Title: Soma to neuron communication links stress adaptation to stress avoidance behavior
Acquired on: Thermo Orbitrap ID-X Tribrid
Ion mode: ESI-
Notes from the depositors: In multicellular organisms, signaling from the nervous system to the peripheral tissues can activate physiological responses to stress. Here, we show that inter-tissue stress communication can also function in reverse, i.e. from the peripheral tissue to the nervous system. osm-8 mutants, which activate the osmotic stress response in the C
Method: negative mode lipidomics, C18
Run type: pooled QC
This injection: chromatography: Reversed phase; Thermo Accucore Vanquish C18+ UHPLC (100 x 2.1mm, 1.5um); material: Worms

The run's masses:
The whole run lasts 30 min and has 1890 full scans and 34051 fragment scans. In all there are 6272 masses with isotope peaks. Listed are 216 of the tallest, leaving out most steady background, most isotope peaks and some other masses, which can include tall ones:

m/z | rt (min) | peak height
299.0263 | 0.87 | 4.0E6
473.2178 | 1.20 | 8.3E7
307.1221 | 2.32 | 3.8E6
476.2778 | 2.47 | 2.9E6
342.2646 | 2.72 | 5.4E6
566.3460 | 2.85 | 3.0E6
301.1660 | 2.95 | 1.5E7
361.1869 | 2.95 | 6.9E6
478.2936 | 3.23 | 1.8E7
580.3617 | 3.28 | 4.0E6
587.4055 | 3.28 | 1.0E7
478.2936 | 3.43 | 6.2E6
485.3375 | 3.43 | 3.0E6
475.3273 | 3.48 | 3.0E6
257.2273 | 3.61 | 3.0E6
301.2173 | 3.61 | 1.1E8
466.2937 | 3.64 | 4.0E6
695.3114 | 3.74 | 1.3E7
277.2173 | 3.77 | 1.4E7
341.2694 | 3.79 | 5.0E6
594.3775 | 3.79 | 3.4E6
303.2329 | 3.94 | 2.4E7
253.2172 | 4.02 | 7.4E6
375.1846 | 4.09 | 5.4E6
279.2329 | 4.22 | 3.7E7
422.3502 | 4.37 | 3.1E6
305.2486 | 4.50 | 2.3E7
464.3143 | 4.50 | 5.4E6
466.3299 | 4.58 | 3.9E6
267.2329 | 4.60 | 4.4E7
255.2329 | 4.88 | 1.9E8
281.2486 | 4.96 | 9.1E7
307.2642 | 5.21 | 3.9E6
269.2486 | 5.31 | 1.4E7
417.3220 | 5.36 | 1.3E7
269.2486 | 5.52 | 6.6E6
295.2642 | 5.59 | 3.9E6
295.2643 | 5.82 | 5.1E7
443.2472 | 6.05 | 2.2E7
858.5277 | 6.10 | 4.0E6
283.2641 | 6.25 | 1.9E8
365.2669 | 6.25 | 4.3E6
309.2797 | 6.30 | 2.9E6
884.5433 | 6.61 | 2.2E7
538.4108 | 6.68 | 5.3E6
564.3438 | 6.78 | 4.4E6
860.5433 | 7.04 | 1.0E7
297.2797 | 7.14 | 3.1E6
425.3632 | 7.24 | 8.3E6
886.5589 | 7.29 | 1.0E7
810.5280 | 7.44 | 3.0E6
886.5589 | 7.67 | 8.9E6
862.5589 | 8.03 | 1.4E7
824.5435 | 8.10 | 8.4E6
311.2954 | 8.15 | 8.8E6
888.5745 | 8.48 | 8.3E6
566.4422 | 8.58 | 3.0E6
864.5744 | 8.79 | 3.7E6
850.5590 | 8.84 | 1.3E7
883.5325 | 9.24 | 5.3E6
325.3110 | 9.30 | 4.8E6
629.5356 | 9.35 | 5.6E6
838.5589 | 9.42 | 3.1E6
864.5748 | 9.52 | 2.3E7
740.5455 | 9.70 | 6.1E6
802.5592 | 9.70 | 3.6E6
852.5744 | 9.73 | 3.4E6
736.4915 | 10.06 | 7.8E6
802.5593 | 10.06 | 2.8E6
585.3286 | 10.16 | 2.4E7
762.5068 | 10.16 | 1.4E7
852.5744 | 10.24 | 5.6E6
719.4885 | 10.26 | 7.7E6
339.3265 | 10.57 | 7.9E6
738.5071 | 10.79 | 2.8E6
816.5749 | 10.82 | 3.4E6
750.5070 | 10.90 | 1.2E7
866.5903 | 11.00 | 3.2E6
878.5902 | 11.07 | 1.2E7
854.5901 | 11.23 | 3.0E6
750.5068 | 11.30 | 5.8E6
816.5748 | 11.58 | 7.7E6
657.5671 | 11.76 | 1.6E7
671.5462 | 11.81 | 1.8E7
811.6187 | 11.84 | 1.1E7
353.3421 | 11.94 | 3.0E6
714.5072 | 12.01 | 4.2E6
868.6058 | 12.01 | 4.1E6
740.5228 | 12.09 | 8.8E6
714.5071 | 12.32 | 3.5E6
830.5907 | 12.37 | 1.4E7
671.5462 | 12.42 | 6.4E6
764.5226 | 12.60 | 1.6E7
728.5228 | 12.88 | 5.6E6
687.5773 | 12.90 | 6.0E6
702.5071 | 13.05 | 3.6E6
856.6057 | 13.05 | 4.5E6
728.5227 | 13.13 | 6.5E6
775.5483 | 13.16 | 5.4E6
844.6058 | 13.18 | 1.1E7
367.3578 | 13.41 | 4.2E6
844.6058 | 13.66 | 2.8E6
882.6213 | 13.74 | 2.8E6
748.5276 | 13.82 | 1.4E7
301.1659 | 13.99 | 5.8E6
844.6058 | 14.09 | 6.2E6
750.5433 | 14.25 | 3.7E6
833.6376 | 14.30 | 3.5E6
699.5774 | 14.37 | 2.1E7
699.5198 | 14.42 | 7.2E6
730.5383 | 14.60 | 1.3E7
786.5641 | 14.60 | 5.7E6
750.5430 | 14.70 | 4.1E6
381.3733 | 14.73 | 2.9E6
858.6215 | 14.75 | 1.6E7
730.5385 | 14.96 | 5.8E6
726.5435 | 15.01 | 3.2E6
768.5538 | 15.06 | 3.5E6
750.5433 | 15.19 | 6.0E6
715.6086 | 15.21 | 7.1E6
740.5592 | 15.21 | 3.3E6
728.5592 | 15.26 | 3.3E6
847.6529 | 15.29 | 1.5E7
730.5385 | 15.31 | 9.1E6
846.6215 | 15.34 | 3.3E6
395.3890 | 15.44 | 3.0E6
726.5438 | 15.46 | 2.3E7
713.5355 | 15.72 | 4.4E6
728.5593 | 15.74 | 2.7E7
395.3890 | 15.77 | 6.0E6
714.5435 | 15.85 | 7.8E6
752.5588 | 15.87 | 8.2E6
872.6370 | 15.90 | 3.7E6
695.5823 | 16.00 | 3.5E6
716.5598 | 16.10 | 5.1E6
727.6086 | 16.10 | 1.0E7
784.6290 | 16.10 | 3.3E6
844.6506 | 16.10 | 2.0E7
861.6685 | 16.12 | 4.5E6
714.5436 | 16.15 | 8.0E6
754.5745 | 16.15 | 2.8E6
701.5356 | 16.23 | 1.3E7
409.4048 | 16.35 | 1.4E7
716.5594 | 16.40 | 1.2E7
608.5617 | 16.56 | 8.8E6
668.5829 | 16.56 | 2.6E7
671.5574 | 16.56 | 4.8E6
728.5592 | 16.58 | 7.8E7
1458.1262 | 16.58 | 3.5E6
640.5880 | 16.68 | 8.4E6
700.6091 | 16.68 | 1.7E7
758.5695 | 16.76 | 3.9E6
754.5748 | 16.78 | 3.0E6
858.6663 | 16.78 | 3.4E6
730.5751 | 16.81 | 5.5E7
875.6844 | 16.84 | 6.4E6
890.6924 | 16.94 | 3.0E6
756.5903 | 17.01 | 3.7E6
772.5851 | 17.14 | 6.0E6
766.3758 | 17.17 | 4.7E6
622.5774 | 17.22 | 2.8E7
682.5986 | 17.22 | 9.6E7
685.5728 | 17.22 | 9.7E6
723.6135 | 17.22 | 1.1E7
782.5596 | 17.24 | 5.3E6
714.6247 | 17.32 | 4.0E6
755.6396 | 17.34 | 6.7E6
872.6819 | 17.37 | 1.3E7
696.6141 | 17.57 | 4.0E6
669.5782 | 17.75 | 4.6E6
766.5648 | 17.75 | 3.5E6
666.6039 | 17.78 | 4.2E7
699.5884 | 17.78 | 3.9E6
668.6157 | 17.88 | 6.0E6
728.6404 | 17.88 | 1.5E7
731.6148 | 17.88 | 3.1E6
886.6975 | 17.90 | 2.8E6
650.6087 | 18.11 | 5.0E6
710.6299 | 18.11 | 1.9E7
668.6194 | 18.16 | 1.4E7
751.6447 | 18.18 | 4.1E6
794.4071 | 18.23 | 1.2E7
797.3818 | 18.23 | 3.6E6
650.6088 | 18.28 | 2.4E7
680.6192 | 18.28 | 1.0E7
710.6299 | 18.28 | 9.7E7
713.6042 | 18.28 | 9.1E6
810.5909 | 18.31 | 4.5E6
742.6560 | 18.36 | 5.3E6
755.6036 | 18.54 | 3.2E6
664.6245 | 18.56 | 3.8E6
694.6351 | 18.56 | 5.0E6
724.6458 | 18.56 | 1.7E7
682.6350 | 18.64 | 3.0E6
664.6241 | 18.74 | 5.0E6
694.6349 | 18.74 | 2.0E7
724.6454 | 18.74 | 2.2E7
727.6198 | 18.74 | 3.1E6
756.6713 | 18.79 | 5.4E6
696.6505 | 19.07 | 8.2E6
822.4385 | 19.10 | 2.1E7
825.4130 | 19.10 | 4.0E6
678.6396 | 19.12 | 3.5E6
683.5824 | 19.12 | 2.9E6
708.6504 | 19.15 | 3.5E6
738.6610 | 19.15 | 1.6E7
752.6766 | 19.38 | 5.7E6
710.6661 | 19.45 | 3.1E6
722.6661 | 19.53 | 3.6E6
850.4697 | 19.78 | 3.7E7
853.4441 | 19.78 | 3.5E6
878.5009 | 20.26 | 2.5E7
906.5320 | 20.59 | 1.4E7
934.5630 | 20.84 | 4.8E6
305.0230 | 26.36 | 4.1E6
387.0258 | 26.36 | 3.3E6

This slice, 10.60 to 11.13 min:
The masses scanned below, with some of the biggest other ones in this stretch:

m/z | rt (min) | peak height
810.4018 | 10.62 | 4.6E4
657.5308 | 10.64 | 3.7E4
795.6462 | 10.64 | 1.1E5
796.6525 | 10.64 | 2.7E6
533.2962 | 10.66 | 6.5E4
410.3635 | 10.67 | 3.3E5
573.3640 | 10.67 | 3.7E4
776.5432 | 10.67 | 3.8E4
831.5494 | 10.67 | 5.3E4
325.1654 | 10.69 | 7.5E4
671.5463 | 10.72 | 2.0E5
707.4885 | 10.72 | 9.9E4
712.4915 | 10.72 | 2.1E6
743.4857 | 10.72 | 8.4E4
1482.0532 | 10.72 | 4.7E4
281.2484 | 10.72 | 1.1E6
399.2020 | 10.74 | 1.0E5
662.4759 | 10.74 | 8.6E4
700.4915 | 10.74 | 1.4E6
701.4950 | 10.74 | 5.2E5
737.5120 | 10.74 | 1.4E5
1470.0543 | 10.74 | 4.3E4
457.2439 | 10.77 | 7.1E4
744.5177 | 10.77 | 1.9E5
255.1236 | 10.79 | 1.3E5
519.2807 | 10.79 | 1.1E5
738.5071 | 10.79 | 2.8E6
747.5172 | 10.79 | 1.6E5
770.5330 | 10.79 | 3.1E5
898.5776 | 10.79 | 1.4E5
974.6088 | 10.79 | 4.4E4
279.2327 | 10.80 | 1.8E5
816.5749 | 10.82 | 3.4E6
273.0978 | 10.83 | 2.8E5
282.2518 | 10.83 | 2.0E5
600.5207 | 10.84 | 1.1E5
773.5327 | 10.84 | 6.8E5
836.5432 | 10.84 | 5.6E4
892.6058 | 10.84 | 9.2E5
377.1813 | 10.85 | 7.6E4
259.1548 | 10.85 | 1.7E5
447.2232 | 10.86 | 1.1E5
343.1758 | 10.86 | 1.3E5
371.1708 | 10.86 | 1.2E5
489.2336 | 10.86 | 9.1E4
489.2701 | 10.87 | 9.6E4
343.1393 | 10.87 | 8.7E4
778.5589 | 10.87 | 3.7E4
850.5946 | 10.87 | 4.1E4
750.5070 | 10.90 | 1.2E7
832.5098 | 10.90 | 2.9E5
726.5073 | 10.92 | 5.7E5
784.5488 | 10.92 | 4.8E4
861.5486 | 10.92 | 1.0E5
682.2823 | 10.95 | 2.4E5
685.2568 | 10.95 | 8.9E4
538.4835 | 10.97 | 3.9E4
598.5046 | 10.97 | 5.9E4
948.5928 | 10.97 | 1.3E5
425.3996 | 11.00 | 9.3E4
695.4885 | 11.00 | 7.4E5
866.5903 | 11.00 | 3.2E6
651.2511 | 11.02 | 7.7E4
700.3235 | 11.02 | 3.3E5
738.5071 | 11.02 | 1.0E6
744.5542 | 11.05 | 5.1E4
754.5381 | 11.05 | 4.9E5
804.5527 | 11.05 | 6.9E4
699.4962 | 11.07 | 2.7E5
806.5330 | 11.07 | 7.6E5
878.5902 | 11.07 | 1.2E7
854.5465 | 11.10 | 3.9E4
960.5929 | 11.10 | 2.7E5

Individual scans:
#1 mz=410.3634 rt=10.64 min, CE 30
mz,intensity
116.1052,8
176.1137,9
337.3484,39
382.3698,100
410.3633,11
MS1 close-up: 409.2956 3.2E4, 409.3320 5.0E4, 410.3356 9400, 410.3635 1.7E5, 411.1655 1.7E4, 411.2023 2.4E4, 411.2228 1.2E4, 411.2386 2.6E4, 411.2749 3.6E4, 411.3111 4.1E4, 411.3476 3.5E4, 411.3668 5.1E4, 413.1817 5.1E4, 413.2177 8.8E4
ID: Ion formula C25H48NO3-; adduct and structure open. Class: Fatty Acyls.
Annotated peaks:
  410.3633 C25H48NO3- precursor
  382.3698 C24H48NO2- (loss of CO)
  337.3484 C23H45O- (loss of C2H3NO2)

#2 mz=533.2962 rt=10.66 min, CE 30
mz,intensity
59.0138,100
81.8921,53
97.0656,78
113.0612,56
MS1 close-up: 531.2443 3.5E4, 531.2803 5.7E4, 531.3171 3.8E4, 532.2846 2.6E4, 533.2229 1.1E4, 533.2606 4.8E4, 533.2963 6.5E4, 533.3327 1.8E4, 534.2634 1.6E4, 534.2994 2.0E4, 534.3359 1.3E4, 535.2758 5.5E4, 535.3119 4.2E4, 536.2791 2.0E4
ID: Ion formula probably C26H45O11-. The spectrum may be mixed.
Annotated peaks:
  113.0612 C6H9O2-
  97.0656 C6H9O-
  59.0138 C2H3O2-

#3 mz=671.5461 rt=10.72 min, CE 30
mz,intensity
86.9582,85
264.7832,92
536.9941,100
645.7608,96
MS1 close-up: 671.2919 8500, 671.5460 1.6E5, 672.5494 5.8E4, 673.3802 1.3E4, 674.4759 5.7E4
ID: Likely inorganic or metal-containing ion.

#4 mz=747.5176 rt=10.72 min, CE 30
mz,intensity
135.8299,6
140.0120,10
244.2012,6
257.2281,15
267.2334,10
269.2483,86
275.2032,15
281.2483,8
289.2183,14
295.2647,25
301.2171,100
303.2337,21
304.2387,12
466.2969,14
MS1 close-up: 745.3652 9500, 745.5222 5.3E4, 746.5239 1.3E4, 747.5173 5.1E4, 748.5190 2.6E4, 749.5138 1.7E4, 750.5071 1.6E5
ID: Ion C40H76O10P-, likely [M-H]- of C40H77O10P; structure open. Class: Glycerophospholipids. A better scan would help confirm this.
Annotated peaks:
  303.2337 C20H31O2-
  301.2171 C20H29O2-
  295.2647 C19H35O2-
  281.2483 C18H33O2-
  269.2483 C17H33O2-
  267.2334 C17H31O2-
  257.2281 C19H29-
  140.0120 C6H4O4-•

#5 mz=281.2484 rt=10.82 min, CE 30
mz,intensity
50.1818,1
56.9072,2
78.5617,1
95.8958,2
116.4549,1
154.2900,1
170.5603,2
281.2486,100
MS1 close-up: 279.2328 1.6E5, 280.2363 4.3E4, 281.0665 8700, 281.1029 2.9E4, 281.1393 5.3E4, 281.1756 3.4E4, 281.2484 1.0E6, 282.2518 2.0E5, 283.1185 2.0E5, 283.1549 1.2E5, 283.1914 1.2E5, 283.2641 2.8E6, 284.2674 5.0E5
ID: Ion formula probably C18H33O2-. A better scan would help confirm this.

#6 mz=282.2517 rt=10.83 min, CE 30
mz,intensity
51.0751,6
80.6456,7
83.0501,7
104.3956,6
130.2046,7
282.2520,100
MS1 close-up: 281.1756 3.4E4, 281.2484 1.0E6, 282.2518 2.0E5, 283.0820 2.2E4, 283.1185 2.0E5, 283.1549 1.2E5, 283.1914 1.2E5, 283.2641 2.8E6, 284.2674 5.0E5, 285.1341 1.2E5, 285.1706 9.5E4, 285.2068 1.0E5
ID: Ion formula probably C18H33O2-. The selected precursor is its M+1 isotope peak.

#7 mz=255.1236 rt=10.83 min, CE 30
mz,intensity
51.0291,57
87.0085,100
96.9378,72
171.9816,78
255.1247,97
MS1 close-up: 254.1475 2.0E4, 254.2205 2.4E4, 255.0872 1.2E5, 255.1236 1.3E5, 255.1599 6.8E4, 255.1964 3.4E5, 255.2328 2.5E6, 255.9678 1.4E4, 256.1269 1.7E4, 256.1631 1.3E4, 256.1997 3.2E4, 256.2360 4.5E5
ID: Ion formula probably C13H19O5-. The spectrum may be mixed.

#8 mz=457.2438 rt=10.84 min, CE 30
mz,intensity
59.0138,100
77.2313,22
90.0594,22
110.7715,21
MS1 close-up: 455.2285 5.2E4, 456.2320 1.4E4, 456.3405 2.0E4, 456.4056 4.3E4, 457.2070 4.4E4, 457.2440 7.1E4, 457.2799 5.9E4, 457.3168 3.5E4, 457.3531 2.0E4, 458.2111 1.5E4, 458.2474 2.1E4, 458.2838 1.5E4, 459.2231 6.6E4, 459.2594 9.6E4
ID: Ion formula probably C23H37O9-. A better scan would help confirm this. The spectrum may be mixed.
Annotated peaks:
  59.0138 C2H3O2-

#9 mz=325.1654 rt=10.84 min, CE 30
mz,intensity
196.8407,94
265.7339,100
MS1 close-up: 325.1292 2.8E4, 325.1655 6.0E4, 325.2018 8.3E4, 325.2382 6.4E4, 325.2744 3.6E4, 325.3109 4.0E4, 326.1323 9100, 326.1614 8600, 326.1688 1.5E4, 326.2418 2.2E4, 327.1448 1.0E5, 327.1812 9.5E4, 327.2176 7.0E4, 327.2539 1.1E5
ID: Ion formula C17H25O6-; adduct and structure open. A better scan would help confirm this. The spectrum may be mixed.

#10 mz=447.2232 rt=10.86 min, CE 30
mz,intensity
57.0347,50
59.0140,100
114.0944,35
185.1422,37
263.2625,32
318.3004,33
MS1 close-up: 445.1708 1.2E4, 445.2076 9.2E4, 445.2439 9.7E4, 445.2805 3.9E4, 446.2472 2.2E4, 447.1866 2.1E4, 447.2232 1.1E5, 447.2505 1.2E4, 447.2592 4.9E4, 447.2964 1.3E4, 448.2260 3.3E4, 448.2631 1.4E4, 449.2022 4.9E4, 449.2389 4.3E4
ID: Ion formula probably C21H35O10-. A better scan would help confirm this.
Annotated peaks:
  59.0140 C2H3O2-
  57.0347 C3H5O-

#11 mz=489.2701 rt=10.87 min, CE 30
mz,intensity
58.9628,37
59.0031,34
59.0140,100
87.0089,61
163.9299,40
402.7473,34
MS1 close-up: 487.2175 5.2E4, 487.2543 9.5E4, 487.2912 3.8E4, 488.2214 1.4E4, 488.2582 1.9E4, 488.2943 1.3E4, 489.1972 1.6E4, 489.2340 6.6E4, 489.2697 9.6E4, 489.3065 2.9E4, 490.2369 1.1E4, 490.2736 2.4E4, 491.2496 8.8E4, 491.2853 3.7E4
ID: Ion formula probably C24H41O10-. A better scan would help confirm this. The spectrum may be mixed.
Annotated peaks:
  87.0089 C3H3O3-
  59.0140 C2H3O2-

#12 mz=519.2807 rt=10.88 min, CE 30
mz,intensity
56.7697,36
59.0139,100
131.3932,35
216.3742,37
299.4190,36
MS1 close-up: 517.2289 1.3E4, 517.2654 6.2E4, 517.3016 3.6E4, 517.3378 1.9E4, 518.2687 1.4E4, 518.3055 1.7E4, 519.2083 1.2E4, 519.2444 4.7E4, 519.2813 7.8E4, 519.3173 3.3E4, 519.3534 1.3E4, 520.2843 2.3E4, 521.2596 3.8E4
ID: Ion formula probably C25H43O11-. A better scan would help confirm this. Some main peaks are unassigned, so the spectrum may be mixed. The spectrum may be mixed.

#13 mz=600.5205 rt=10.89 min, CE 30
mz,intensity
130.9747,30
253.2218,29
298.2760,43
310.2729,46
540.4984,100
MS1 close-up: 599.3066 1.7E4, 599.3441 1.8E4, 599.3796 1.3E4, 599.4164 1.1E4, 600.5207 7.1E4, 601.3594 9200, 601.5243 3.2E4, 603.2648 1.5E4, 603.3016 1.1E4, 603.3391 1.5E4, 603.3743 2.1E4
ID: Probably Cer 33:0;O3, C33H67NO4, as [M+CH3COO]-.
Annotated peaks:
  540.4984 C33H66NO4- (loss of C2H4O2)
  298.2760 C18H36NO2-

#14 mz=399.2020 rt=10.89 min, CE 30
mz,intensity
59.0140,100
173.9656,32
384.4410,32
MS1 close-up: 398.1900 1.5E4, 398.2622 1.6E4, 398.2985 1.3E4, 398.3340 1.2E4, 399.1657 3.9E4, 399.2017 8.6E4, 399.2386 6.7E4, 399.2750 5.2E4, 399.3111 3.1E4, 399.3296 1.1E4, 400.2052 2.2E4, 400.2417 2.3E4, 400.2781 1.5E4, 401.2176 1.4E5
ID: Ion formula probably C20H31O8-. The spectrum may be mixed.
Annotated peaks:
  59.0140 C2H3O2-

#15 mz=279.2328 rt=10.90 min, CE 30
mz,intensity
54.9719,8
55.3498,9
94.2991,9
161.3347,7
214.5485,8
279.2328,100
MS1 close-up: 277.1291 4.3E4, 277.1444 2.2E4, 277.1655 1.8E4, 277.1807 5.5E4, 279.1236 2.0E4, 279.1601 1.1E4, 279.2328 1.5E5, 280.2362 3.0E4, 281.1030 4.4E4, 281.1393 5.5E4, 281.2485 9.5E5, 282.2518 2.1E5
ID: Ion formula probably C18H31O2-. A better scan would help confirm this.

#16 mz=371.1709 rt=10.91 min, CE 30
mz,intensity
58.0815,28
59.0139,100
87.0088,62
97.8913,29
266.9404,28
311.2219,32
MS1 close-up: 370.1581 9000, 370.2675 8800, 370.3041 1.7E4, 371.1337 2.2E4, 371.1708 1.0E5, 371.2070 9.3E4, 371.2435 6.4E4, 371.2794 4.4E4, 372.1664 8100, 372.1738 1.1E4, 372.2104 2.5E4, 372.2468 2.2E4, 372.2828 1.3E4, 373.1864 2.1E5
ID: Ion formula C18H27O8-; adduct and structure open. A better scan would help confirm this. The spectrum may be mixed.
Annotated peaks:
  87.0088 C3H3O3-
  59.0139 C2H3O2-

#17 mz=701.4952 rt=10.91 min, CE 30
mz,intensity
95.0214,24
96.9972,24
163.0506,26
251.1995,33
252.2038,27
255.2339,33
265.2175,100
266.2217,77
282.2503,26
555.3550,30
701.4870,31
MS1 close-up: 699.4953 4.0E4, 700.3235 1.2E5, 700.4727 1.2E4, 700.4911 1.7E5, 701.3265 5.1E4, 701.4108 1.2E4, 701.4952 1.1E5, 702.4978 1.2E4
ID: Ion formula C38H71NO8P-; adduct and structure open. The selected precursor is its M+1 isotope peak.

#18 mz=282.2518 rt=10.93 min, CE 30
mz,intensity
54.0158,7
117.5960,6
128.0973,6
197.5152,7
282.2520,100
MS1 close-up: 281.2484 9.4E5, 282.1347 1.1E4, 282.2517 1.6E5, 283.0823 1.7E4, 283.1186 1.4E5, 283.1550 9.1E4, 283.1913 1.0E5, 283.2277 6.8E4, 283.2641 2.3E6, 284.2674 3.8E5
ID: Ion formula probably C18H33O2-. The selected precursor is its M+1 isotope peak.

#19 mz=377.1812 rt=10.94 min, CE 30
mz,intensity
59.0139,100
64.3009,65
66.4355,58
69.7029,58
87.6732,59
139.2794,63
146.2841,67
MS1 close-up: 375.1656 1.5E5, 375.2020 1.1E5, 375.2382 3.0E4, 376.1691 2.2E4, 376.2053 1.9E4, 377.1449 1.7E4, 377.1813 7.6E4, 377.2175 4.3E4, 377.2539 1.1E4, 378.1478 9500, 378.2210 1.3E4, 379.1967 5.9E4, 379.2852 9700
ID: Ion formula C17H29O9-; adduct and structure open. A better scan would help confirm this. Some main peaks are unassigned, so the spectrum may be mixed.

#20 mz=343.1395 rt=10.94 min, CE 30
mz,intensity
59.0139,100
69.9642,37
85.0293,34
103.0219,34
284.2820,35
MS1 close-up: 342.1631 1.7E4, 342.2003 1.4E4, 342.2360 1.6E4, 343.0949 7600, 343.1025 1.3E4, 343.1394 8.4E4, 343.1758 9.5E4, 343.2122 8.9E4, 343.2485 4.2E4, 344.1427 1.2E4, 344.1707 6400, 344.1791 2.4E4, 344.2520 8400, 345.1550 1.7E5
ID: Ion formula probably C16H23O8-. The spectrum may be mixed.
Annotated peaks:
  85.0293 C4H5O2-
  59.0139 C2H3O2-

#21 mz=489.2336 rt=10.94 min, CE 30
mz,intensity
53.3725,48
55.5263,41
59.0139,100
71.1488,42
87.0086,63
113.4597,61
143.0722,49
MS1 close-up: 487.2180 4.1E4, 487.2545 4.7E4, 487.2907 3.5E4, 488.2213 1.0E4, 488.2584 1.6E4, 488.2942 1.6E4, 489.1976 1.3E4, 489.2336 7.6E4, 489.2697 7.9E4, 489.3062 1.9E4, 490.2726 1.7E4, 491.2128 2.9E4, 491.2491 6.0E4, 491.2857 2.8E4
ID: Ion formula probably C23H37O11-. A better scan would help confirm this. The spectrum may be mixed.
Annotated peaks:
  143.0722 C7H11O3-
  87.0086 C3H3O3-
  59.0139 C2H3O2-

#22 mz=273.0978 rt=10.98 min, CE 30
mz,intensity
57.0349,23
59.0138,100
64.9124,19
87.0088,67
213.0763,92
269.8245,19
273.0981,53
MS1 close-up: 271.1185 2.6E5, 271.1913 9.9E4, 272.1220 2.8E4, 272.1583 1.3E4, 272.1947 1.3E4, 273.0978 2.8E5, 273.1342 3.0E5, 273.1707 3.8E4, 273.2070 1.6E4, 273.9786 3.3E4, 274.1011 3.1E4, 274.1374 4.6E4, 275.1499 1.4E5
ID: Ion formula C12H17O7-; adduct and structure open.
Annotated peaks:
  273.0981 C12H17O7- precursor
  213.0763 C10H13O5- (loss of C2H4O2)
  87.0088 C3H3O3-
  59.0138 C2H3O2-
  57.0349 C3H5O-

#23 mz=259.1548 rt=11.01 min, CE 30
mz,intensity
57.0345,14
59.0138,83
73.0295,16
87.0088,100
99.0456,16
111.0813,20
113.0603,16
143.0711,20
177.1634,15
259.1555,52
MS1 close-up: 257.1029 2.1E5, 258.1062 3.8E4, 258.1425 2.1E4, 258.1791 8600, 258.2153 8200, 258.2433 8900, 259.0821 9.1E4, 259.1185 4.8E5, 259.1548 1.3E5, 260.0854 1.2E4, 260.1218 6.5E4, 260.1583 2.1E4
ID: Ion formula C13H23O5-; adduct and structure open.
Annotated peaks:
  259.1555 C13H23O5- precursor
  143.0711 C7H11O3-
  113.0603 C6H9O2-
  111.0813 C7H11O-
  99.0456 C5H7O2-
  87.0088 C3H3O3-
  73.0295 C3H5O2-
  59.0138 C2H3O2-
  57.0345 C3H5O-

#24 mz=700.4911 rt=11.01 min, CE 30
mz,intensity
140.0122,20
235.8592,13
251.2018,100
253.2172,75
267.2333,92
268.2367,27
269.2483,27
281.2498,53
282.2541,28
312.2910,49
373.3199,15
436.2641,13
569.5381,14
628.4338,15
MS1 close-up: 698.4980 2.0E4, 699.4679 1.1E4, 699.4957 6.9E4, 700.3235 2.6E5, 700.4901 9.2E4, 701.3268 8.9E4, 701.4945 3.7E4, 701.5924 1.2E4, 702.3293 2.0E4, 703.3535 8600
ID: Ion C38H71NO8P-, likely [M-H]- of C38H72NO8P; structure open. Class: Glycerophospholipids.
Annotated peaks:
  628.4338 C34H63NO7P- (loss of C4H8O)
  312.2910 C19H38NO2-
  269.2483 C17H33O2-
  267.2333 C17H31O2-
  253.2172 C16H29O2-
  251.2018 C16H27O2-
  140.0122 C2H7NO4P-

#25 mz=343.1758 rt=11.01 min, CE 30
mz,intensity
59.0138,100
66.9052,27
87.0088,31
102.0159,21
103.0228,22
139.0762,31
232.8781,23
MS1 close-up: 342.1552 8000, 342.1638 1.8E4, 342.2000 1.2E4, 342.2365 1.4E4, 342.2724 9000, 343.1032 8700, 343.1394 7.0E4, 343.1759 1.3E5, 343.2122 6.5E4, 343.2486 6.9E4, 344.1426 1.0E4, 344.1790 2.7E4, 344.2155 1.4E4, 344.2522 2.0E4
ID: Ion formula C17H27O7-; adduct and structure open.
Annotated peaks:
  139.0762 C8H11O2-
  87.0088 C3H3O3-
  59.0138 C2H3O2-

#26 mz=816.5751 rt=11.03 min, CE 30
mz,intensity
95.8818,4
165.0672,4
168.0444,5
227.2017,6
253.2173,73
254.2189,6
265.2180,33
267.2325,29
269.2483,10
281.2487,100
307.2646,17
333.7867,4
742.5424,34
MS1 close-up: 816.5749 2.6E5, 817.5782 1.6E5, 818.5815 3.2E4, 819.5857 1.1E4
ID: [M+CH3COO]- of PC 34:2, C42H80NO8P (rule-based lipid annotation). Only the total of carbons and double bonds is known.
Annotated peaks:
  307.2646 C20H35O2-
  281.2487 C18H33O2-
  269.2483 C17H33O2-
  267.2325 C17H31O2-
  265.2180 C17H29O2-
  253.2173 C16H29O2-
  227.2017 C14H27O2-

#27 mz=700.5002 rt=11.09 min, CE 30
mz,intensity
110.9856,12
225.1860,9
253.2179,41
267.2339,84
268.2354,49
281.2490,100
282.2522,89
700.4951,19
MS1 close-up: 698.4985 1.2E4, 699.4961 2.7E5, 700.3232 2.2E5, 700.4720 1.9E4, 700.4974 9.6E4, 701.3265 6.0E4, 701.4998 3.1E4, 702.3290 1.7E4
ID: Ion formula C39H72O8P-; adduct and structure open. The selected precursor is its M+1 isotope peak. The spectrum may be mixed.

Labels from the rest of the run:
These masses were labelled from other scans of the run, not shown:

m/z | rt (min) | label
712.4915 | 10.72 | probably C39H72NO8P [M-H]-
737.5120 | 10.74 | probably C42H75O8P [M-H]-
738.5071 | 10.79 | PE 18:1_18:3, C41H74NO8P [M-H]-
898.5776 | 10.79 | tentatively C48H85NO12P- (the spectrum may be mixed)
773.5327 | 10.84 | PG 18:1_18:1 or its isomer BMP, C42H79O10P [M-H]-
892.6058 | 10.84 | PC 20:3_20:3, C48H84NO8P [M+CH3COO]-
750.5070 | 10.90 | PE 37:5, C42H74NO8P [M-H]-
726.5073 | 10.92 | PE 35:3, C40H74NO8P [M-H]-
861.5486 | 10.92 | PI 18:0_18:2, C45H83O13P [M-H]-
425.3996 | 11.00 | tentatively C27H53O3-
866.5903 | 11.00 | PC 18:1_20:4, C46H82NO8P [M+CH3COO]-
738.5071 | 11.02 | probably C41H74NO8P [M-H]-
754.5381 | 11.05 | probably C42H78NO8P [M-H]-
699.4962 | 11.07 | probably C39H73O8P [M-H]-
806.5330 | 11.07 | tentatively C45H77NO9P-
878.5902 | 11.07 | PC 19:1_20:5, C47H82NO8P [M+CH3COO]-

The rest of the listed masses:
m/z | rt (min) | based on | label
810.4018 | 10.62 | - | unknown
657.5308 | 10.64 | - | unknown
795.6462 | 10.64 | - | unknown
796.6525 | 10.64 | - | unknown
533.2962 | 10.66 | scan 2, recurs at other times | tentatively C26H45O11- (the spectrum may be mixed) (perhaps background, or a peak's tail)
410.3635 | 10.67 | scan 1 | C25H48NO3-
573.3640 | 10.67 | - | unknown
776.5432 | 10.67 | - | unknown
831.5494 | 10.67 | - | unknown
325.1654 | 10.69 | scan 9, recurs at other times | probably C17H25O6- (the spectrum may be mixed) (perhaps background, or a peak's tail)
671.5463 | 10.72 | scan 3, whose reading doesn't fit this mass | unknown
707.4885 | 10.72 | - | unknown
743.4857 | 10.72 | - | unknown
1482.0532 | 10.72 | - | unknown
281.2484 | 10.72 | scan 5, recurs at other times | tentatively C18H33O2- (perhaps background, or a peak's tail)
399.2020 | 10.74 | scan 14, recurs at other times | tentatively C20H31O8- (the spectrum may be mixed) (perhaps background, or a peak's tail)
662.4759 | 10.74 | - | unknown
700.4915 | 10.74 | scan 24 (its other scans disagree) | probably C38H72NO8P [M-H]-
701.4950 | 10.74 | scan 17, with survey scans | probably an isotope peak of 700.4915
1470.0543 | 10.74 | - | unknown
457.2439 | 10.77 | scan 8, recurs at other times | tentatively C23H37O9- (the spectrum may be mixed) (perhaps background, or a peak's tail)
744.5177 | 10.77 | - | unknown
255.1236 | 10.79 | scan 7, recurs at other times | tentatively C13H19O5- (the spectrum may be mixed) (perhaps background, or a peak's tail)
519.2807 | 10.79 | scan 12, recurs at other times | tentatively C25H43O11- (the spectrum may be mixed) (perhaps background, or a peak's tail)
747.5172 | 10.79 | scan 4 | probably C40H77O10P [M-H]-
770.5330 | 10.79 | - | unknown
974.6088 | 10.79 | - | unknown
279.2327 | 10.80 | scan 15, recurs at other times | tentatively C18H31O2- (perhaps background, or a peak's tail)
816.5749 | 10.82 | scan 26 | PC 34:2, C42H80NO8P [M+CH3COO]-
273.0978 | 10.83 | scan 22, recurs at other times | C12H17O7- (perhaps background, or a peak's tail)
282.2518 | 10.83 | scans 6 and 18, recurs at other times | perhaps an isotope peak of C18H33O2- (perhaps background, or a peak's tail)
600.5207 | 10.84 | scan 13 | likely Cer 33:0;O3, C33H67NO4 [M+CH3COO]-
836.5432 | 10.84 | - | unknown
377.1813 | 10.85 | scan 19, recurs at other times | probably C17H29O9- (the spectrum may be mixed) (perhaps background, or a peak's tail)
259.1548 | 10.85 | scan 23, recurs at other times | C13H23O5- (perhaps background, or a peak's tail)
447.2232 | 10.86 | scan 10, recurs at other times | tentatively C21H35O10- (perhaps background, or a peak's tail)
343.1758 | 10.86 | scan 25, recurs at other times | C17H27O7- (perhaps background, or a peak's tail)
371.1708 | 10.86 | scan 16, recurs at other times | probably C18H27O8- (the spectrum may be mixed) (perhaps background, or a peak's tail)
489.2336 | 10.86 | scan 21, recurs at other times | tentatively C23H37O11- (the spectrum may be mixed) (perhaps background, or a peak's tail)
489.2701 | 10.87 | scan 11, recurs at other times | tentatively C24H41O10- (the spectrum may be mixed) (perhaps background, or a peak's tail)
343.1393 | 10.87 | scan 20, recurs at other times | tentatively C16H23O8- (the spectrum may be mixed) (perhaps background, or a peak's tail)
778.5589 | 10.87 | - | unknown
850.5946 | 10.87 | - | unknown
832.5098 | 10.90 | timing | probably [M-H+CH3COONa]- of the molecule that gives 750.5070 (PE 37:5)
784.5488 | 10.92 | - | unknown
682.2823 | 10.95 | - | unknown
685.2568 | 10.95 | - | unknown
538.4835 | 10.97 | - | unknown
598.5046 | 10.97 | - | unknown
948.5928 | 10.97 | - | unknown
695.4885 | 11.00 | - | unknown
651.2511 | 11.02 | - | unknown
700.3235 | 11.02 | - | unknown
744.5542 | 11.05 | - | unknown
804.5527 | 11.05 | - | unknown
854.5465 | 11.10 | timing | probably [M+Cl]- of the molecule that gives 878.5902 (PC 19:1_20:5)
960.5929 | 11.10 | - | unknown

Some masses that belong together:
- At 10.90 min, 2 masses probably come from one molecule, PE 37:5 (C42H74NO8P): 750.5070 [M-H]- and 832.5098 [M-H+CH3COONa]-.
- At 11.07 min, 2 masses probably come from one molecule, PC 19:1_20:5 (C47H82NO8P): 878.5902 [M+CH3COO]- and 854.5465 [M+Cl]-.